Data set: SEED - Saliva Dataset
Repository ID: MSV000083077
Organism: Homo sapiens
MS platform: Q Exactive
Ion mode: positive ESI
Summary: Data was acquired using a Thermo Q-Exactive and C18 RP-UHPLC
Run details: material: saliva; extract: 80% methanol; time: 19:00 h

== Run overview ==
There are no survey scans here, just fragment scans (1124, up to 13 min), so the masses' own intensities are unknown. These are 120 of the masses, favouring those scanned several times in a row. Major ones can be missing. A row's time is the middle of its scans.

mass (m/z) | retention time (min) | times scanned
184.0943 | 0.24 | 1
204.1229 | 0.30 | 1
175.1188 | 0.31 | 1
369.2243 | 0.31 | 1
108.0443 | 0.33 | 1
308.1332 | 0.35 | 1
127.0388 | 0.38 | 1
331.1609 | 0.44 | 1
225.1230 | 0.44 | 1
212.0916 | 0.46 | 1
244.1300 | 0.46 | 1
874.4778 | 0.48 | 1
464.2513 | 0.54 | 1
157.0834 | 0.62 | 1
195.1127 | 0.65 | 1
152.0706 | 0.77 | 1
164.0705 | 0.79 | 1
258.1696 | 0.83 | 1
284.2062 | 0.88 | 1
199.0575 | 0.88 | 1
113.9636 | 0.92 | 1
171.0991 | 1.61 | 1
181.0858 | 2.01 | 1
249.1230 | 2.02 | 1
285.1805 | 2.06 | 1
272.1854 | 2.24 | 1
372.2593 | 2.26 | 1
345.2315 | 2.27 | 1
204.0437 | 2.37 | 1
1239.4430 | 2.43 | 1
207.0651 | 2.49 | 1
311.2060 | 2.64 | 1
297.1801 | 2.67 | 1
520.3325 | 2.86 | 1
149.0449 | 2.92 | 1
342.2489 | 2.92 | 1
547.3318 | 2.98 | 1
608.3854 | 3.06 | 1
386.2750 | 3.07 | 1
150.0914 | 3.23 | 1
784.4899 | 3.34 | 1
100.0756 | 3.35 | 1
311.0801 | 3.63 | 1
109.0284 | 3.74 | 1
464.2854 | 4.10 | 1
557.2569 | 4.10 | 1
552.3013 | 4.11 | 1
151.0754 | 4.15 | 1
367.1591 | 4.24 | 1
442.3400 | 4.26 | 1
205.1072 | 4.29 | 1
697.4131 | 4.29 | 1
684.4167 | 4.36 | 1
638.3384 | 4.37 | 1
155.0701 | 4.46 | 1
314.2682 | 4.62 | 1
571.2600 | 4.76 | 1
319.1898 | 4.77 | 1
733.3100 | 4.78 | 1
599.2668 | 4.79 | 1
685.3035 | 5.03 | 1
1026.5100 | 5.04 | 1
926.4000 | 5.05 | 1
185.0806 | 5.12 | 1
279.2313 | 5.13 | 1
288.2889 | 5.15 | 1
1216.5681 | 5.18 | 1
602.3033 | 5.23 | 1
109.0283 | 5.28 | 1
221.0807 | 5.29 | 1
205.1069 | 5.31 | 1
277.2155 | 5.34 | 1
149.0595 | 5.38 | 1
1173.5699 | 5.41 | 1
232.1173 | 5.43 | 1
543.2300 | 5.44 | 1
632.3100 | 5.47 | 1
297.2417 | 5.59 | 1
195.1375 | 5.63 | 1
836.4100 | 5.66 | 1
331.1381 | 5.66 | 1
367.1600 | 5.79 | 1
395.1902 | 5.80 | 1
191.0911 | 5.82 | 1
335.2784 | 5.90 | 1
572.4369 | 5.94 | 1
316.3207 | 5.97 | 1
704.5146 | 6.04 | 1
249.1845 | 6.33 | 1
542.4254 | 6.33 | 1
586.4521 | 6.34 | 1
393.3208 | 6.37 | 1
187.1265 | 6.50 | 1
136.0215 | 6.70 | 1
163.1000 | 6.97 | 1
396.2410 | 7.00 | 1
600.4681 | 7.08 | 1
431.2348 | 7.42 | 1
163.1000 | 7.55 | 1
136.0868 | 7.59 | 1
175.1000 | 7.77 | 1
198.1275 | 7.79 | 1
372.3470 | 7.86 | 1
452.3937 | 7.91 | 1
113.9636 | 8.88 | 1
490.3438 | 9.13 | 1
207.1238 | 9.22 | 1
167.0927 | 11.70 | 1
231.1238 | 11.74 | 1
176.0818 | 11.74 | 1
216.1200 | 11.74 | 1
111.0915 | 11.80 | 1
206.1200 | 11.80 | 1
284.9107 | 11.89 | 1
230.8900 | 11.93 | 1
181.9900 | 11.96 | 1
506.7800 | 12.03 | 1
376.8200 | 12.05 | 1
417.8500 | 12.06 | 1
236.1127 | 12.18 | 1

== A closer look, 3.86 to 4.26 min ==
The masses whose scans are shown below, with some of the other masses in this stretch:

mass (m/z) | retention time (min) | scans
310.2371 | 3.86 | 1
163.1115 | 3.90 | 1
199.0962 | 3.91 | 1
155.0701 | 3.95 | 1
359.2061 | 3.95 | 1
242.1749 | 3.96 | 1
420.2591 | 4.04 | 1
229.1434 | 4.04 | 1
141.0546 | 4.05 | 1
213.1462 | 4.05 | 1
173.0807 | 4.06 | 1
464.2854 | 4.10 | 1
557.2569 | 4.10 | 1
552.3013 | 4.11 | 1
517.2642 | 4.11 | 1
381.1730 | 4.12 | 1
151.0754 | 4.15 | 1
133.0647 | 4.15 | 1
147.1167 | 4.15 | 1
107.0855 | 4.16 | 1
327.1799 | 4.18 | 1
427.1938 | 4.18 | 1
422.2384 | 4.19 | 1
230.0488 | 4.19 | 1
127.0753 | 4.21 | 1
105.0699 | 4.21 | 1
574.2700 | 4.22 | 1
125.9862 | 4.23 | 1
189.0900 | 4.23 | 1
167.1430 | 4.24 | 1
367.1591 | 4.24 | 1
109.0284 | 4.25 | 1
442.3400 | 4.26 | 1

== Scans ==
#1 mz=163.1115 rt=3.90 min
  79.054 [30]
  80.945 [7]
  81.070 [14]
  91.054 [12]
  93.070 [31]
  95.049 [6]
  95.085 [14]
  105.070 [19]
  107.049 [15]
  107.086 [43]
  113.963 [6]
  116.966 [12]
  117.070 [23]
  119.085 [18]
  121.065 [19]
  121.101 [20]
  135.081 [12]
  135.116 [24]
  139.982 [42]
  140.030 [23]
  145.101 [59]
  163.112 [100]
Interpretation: Ion formula C11H15O+; adduct and structure open.
Peak formulas, by exact mass: 79.054: C6H7+; 81.070: C6H9+; 91.054: C7H7+; 93.070: C7H9+; 95.049: C6H7O+; 95.085: C7H11+; 105.070: C8H9+; 107.049: C7H7O+; 107.086: C8H11+; 117.070: C9H9+; 119.085: C9H11+; 121.065: C8H9O+; 121.101: C9H13+; 135.081: C9H11O+; 135.116: C10H15+; 145.101: C11H13+; 163.112: precursor

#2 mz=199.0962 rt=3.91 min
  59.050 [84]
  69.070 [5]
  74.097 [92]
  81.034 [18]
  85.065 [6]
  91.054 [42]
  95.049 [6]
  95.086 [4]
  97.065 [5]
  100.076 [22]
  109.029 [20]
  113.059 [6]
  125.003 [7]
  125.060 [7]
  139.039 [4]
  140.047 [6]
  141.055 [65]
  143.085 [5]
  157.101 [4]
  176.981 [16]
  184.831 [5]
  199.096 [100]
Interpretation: Ion C10H15O4+, likely [M+H]+ of C10H14O4; structure open.
Peak formulas, by exact mass: 59.050: C3H7O+; 69.070: C5H9+; 81.034: C5H5O+; 85.065: C5H9O+; 91.054: C7H7+; 95.049: C6H7O+; 95.086: C7H11+; 97.065: C6H9O+; 109.029: C6H5O2+; 113.059: C6H9O2+; 125.060: C7H9O2+; 139.039: C7H7O3+; 141.055: C7H9O3+; 199.096: precursor

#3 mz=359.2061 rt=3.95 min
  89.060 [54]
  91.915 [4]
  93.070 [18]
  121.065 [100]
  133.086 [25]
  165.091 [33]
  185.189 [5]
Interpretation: Ion formula C18H31O7+; adduct and structure open. Class: Phenol ethers.
Peak formulas, by exact mass: 89.060: C4H9O2+; 93.070: C7H9+; 121.065: C8H9O+; 133.086: C6H13O3+; 165.091: C10H13O2+

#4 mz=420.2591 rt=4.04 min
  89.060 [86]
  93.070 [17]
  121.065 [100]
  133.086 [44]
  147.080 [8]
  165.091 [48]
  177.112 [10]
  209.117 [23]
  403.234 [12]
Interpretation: Likely OCCOCCOCCOCCOCCOCCOCCOc1ccccc1 (C20H34O8, [M+NH4]+). Class: Phenol ethers.
Chance of each structure for C20H34O8 [M+NH4]+: OCCOCCOCCOCCOCCOCCOCCOc1ccccc1 (0.78); something else (0.22)
Peak formulas, by exact mass: 89.060: C4H9O2+ (piece *CCOCCO); 93.070: C7H9+; 121.065: C8H9O+ (piece *CCOc1ccccc1); 133.086: C6H13O3+ (piece *CCOCCOCCO); 147.080: C10H11O+; 165.091: C10H13O2+ (piece *CCOCCOc1ccccc1); 177.112: C8H17O4+ (piece *CCOCCOCCOCCO); 209.117: C12H17O3+ (piece *CCOCCOCCOc1ccccc1)

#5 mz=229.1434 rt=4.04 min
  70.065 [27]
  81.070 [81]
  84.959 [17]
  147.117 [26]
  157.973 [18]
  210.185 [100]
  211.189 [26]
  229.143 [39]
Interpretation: Fragments with one fitting formula: 81.070 C6H9+, 70.065 C4H8N+. Often a marker: 70.065 (proline immonium); isomers are possible.

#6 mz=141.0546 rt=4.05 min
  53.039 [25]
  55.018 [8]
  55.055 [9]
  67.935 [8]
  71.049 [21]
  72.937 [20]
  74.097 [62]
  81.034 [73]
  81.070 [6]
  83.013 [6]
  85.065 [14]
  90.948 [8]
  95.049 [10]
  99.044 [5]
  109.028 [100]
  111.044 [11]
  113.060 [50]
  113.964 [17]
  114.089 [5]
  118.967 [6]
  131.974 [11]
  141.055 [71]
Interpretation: Ion C7H9O3+, likely [M+H]+ of C7H8O3; structure open.
Peak formulas, by exact mass: 53.039: C4H5+; 55.018: C3H3O+; 55.055: C4H7+; 71.049: C4H7O+; 81.034: C5H5O+; 83.013: C4H3O2+; 85.065: C5H9O+; 95.049: C6H7O+; 99.044: C5H7O2+; 109.028: C6H5O2+; 111.044: C6H7O2+; 113.060: C6H9O2+; 141.055: precursor

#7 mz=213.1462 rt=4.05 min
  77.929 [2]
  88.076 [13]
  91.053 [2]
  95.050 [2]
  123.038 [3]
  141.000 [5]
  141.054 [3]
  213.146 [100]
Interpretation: Best ion formula, uncertain: C10H22NaO3+. This ion alone may not settle the call.

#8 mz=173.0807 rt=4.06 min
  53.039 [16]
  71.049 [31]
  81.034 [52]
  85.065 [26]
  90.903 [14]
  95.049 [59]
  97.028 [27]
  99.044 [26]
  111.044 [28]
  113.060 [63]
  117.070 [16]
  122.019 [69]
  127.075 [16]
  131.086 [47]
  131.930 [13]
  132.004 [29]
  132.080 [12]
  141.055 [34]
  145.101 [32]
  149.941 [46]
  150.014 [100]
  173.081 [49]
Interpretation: Best ion formula, uncertain: C8H13O4+.
Peak formulas, by exact mass: 53.039: C4H5+; 71.049: C4H7O+; 81.034: C5H5O+; 85.065: C5H9O+; 95.049: C6H7O+; 97.028: C5H5O2+; 99.044: C5H7O2+; 111.044: C6H7O2+; 113.060: C6H9O2+; 127.075: C7H11O2+; 141.055: C7H9O3+; 173.081: precursor

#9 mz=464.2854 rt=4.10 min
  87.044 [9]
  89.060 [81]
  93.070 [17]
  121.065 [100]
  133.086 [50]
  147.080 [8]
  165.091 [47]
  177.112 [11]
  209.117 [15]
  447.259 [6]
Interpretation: [M+NH4]+ of C22H38O9; best candidate, uncertain: OCCOCCOCCOCCOCCOCCOCCOCCOc1ccccc1. Class: Phenol ethers.
Chance of each structure for C22H38O9 [M+NH4]+: OCCOCCOCCOCCOCCOCCOCCOCCOc1ccccc1 (0.68); something else (0.32)
Peak formulas, by exact mass: 87.044: C4H7O2+; 89.060: C4H9O2+; 93.070: C7H9+; 121.065: C8H9O+; 133.086: C6H13O3+; 147.080: C10H11O+; 165.091: C10H13O2+; 177.112: C8H17O4+; 209.117: C12H17O3+; 447.259: C22H39O9+

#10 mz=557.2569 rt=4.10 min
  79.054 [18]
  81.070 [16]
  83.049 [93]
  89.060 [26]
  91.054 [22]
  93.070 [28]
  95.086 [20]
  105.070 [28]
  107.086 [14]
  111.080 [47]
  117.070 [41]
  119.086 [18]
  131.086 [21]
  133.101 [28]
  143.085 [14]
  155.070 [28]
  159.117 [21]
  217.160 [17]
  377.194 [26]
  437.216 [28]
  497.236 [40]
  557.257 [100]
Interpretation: Ion C25H42NaO12+, likely [M+Na]+ of C25H42O12; structure open. This ion alone may not settle the call.
Peak formulas, by exact mass: 79.054: C6H7+; 81.070: C6H9+; 83.049: C5H7O+; 89.060: C4H9O2+; 91.054: C7H7+; 93.070: C7H9+; 95.086: C7H11+; 105.070: C8H9+; 107.086: C8H11+; 111.080: C7H11O+; 117.070: C9H9+; 119.086: C9H11+; 131.086: C10H11+; 133.101: C10H13+; 143.085: C11H11+; 155.070: C8H11O3+; 159.117: C12H15+; 217.160: C15H21O+; 377.194: C19H30NaO6+; 497.236: C23H38NaO10+; 557.257: precursor

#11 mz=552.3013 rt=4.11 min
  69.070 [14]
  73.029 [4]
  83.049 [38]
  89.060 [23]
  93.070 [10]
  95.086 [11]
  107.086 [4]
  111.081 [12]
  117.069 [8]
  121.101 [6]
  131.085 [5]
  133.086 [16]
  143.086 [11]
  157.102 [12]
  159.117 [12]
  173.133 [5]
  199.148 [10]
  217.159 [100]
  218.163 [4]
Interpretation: Elutes with scan 10, and together they fit one molecule, C25H42O12, as [M+Na]+ there and [M+NH4]+ here. That would make the ion C25H46NO12+.
Peak formulas, by exact mass: 69.070: C5H9+; 73.029: C3H5O2+; 83.049: C5H7O+; 89.060: C4H9O2+; 93.070: C7H9+; 95.086: C7H11+; 107.086: C8H11+; 111.081: C7H11O+; 117.069: C9H9+; 121.101: C9H13+; 131.085: C10H11+; 133.086: C6H13O3+; 143.086: C11H11+; 157.102: C12H13+; 159.117: C12H15+; 173.133: C13H17+; 199.148: C15H19+; 217.159: C15H21O+

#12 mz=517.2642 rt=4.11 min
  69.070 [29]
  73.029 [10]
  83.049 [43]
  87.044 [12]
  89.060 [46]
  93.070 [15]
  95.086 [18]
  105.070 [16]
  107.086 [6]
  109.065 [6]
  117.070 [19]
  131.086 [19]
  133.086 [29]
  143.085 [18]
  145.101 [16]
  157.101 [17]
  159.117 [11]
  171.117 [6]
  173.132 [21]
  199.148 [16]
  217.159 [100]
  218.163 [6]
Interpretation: Comes out with scan 10, and the two masses fit one molecule, C25H42O12, as [M+Na]+ there and [M+H-H2O]+ here. The ion is then C25H41O11+.
Peak formulas, by exact mass: 69.070: C5H9+; 73.029: C3H5O2+; 83.049: C5H7O+; 87.044: C4H7O2+; 89.060: C4H9O2+; 93.070: C7H9+; 95.086: C7H11+; 105.070: C8H9+; 107.086: C8H11+; 109.065: C7H9O+; 117.070: C9H9+; 131.086: C10H11+; 133.086: C6H13O3+; 143.085: C11H11+; 145.101: C11H13+; 157.101: C12H13+; 159.117: C12H15+; 171.117: C13H15+; 173.132: C13H17+; 199.148: C15H19+; 217.159: C15H21O+

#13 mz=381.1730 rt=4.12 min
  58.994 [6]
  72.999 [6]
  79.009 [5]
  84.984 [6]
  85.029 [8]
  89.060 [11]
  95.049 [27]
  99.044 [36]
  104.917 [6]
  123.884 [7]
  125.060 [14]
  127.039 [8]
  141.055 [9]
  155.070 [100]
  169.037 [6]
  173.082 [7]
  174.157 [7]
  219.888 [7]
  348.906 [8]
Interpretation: Ion C16H29O10+, likely [M+H]+ of C16H28O10; structure open.
Peak formulas, by exact mass: 85.029: C4H5O2+; 89.060: C4H9O2+; 95.049: C6H7O+; 99.044: C5H7O2+; 125.060: C7H9O2+; 127.039: C6H7O3+; 141.055: C7H9O3+; 155.070: C8H11O3+

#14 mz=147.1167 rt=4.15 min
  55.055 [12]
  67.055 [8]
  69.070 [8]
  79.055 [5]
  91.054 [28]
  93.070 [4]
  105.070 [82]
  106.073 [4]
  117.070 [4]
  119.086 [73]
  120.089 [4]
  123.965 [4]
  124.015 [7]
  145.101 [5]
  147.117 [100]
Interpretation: Ion formula C11H15+; adduct and structure open.
Peak formulas, by exact mass: 55.055: C4H7+; 67.055: C5H7+; 69.070: C5H9+; 79.055: C6H7+; 91.054: C7H7+; 93.070: C7H9+; 105.070: C8H9+; 117.070: C9H9+; 119.086: C9H11+; 147.117: precursor

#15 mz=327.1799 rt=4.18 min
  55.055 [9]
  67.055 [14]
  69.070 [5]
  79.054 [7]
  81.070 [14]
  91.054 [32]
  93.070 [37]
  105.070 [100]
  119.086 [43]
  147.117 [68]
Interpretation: Ion C17H27O6+, likely [M+H]+ of C17H26O6; structure open.
Peak formulas, by exact mass: 55.055: C4H7+; 67.055: C5H7+; 69.070: C5H9+; 79.054: C6H7+; 81.070: C6H9+; 91.054: C7H7+; 93.070: C7H9+; 105.070: C8H9+; 119.086: C9H11+; 147.117: C11H15+

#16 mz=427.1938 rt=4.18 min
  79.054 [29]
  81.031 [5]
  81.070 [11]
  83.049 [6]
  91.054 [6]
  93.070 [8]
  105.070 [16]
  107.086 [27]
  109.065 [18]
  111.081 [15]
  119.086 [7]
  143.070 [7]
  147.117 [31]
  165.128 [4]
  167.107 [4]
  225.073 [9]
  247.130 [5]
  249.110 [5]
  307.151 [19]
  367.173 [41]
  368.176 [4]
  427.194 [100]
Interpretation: Ion C19H32NaO9+, likely [M+Na]+ of C19H32O9; structure open. Class: Carboxylic acids and derivatives.
Peak formulas, by exact mass: 79.054: C6H7+; 81.031: C3H6NaO+; 81.070: C6H9+; 83.049: C5H7O+; 91.054: C7H7+; 93.070: C7H9+; 105.070: C8H9+; 107.086: C8H11+; 109.065: C7H9O+; 111.081: C7H11O+; 119.086: C9H11+; 143.070: C7H11O3+; 147.117: C11H15+; 165.128: C11H17O+; 167.107: C10H15O2+; 225.073: C9H14NaO5+; 247.130: C13H20NaO3+; 249.110: C12H18NaO4+; 307.151: C15H24NaO5+; 367.173: C17H28NaO7+; 427.194: precursor

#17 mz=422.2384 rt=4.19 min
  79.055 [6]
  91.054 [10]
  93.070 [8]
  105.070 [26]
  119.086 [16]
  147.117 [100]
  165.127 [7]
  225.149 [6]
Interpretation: Comes out with scan 16, and together they fit one molecule, C19H32O9, as [M+Na]+ there and [M+NH4]+ here. That would make the ion C19H36NO9+.
Peak formulas, by exact mass: 79.055: C6H7+; 91.054: C7H7+; 93.070: C7H9+; 105.070: C8H9+; 119.086: C9H11+; 147.117: C11H15+; 165.127: C11H17O+; 225.149: C13H21O3+

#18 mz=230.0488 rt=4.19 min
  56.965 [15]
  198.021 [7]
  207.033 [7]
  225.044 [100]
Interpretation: Likely siloxane background ion.

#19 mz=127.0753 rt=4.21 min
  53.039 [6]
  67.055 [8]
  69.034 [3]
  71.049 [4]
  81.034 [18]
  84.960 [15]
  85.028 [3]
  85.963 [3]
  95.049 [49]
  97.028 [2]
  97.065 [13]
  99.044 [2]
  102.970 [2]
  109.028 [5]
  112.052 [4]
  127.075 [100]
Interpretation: Ion C7H11O2+, likely [M+H]+ of C7H10O2; structure open.
Peak formulas, by exact mass: 53.039: C4H5+; 67.055: C5H7+; 69.034: C4H5O+; 71.049: C4H7O+; 81.034: C5H5O+; 85.028: C4H5O2+; 95.049: C6H7O+; 97.028: C5H5O2+; 97.065: C6H9O+; 99.044: C5H7O2+; 127.075: precursor

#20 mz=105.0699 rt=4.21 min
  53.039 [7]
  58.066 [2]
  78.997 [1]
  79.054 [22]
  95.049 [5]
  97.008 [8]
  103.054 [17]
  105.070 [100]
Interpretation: Ion formula C8H9+; adduct and structure open.

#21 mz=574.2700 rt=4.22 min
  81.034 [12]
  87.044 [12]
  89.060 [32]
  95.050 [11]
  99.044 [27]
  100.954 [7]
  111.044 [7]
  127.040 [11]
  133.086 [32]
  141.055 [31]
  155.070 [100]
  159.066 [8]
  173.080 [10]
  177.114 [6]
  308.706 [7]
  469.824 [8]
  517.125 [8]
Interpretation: Best ion formula, uncertain: C23H44NO15+.
Peak formulas, by exact mass: 81.034: C5H5O+; 87.044: C4H7O2+; 89.060: C4H9O2+; 95.050: C6H7O+; 99.044: C5H7O2+; 111.044: C6H7O2+; 127.040: C6H7O3+; 133.086: C6H13O3+; 141.055: C7H9O3+; 155.070: C8H11O3+; 159.066: C7H11O4+; 173.080: C8H13O4+

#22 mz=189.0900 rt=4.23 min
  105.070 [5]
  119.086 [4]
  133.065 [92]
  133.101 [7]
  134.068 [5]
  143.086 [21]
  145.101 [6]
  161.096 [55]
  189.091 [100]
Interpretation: Ion C12H13O2+, likely [M+H]+ of C12H12O2; structure open.
Peak formulas, by exact mass: 105.070: C8H9+; 119.086: C9H11+; 133.065: C9H9O+; 133.101: C10H13+; 143.086: C11H11+; 145.101: C11H13+; 161.096: C11H13O+; 189.091: precursor

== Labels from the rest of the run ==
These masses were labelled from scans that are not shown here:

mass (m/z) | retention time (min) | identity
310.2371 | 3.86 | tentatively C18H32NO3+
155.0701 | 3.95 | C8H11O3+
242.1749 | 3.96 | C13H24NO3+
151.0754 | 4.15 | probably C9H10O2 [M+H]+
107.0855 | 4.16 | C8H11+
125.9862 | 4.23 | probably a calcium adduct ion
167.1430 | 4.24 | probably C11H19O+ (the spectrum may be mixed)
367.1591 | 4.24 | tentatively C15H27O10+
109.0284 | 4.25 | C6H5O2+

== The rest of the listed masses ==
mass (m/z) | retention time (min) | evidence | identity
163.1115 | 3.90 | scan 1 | C11H15O+
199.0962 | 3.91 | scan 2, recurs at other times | probably C10H14O4 [M+H]+ (perhaps background, or a peak's tail)
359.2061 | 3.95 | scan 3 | C18H31O7+
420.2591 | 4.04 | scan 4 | likely OCCOCCOCCOCCOCCOCCOCCOc1ccccc1, C20H34O8 [M+NH4]+, usually a lab contaminant
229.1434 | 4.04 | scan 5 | no label
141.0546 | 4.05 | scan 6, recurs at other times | probably C7H8O3 [M+H]+ (perhaps background, or a peak's tail)
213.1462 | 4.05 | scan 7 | tentatively C10H22NaO3+
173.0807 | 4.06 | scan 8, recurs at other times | tentatively C8H13O4+ (perhaps background, or a peak's tail)
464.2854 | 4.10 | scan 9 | tentatively OCCOCCOCCOCCOCCOCCOCCOCCOc1ccccc1, C22H38O9 [M+NH4]+, usually a lab contaminant
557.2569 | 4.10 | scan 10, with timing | probably [M+Na]+ of the molecule that gives 552.3013 (C25H42O12)
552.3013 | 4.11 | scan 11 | probably C25H42O12 [M+NH4]+
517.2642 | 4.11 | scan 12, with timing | probably [M+H-H2O]+ of the molecule that gives 552.3013 (C25H42O12)
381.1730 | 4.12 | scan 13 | probably C16H28O10 [M+H]+
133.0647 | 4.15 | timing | probably [M+H-H2O]+ of the molecule that gives 151.0754 (C9H10O2)
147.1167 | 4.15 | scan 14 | C11H15+
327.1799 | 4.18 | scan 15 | probably C17H26O6 [M+H]+
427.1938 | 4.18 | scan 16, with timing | probably [M+Na]+ of the molecule that gives 422.2384 (C19H32O9)
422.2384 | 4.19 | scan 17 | probably C19H32O9 [M+NH4]+
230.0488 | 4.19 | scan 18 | probably a siloxane background ion
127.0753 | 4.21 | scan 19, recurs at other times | probably C7H10O2 [M+H]+ (perhaps background, or a peak's tail)
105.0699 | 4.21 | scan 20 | probably C8H9+
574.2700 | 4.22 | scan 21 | tentatively C23H44NO15+
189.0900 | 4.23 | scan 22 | probably C12H12O2 [M+H]+
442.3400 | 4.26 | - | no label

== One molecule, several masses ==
- At 4.11 min, 3 masses probably come from one molecule, C25H42O12: 552.3013 [M+NH4]+, 557.2569 [M+Na]+ and 517.2642 [M+H-H2O]+.
- At 4.15 min, 2 masses probably come from one molecule, C9H10O2: 151.0754 [M+H]+ and 133.0647 [M+H-H2O]+.
- At 4.19 min, 2 masses probably come from one molecule, C19H32O9: 422.2384 [M+NH4]+ and 427.1938 [M+Na]+.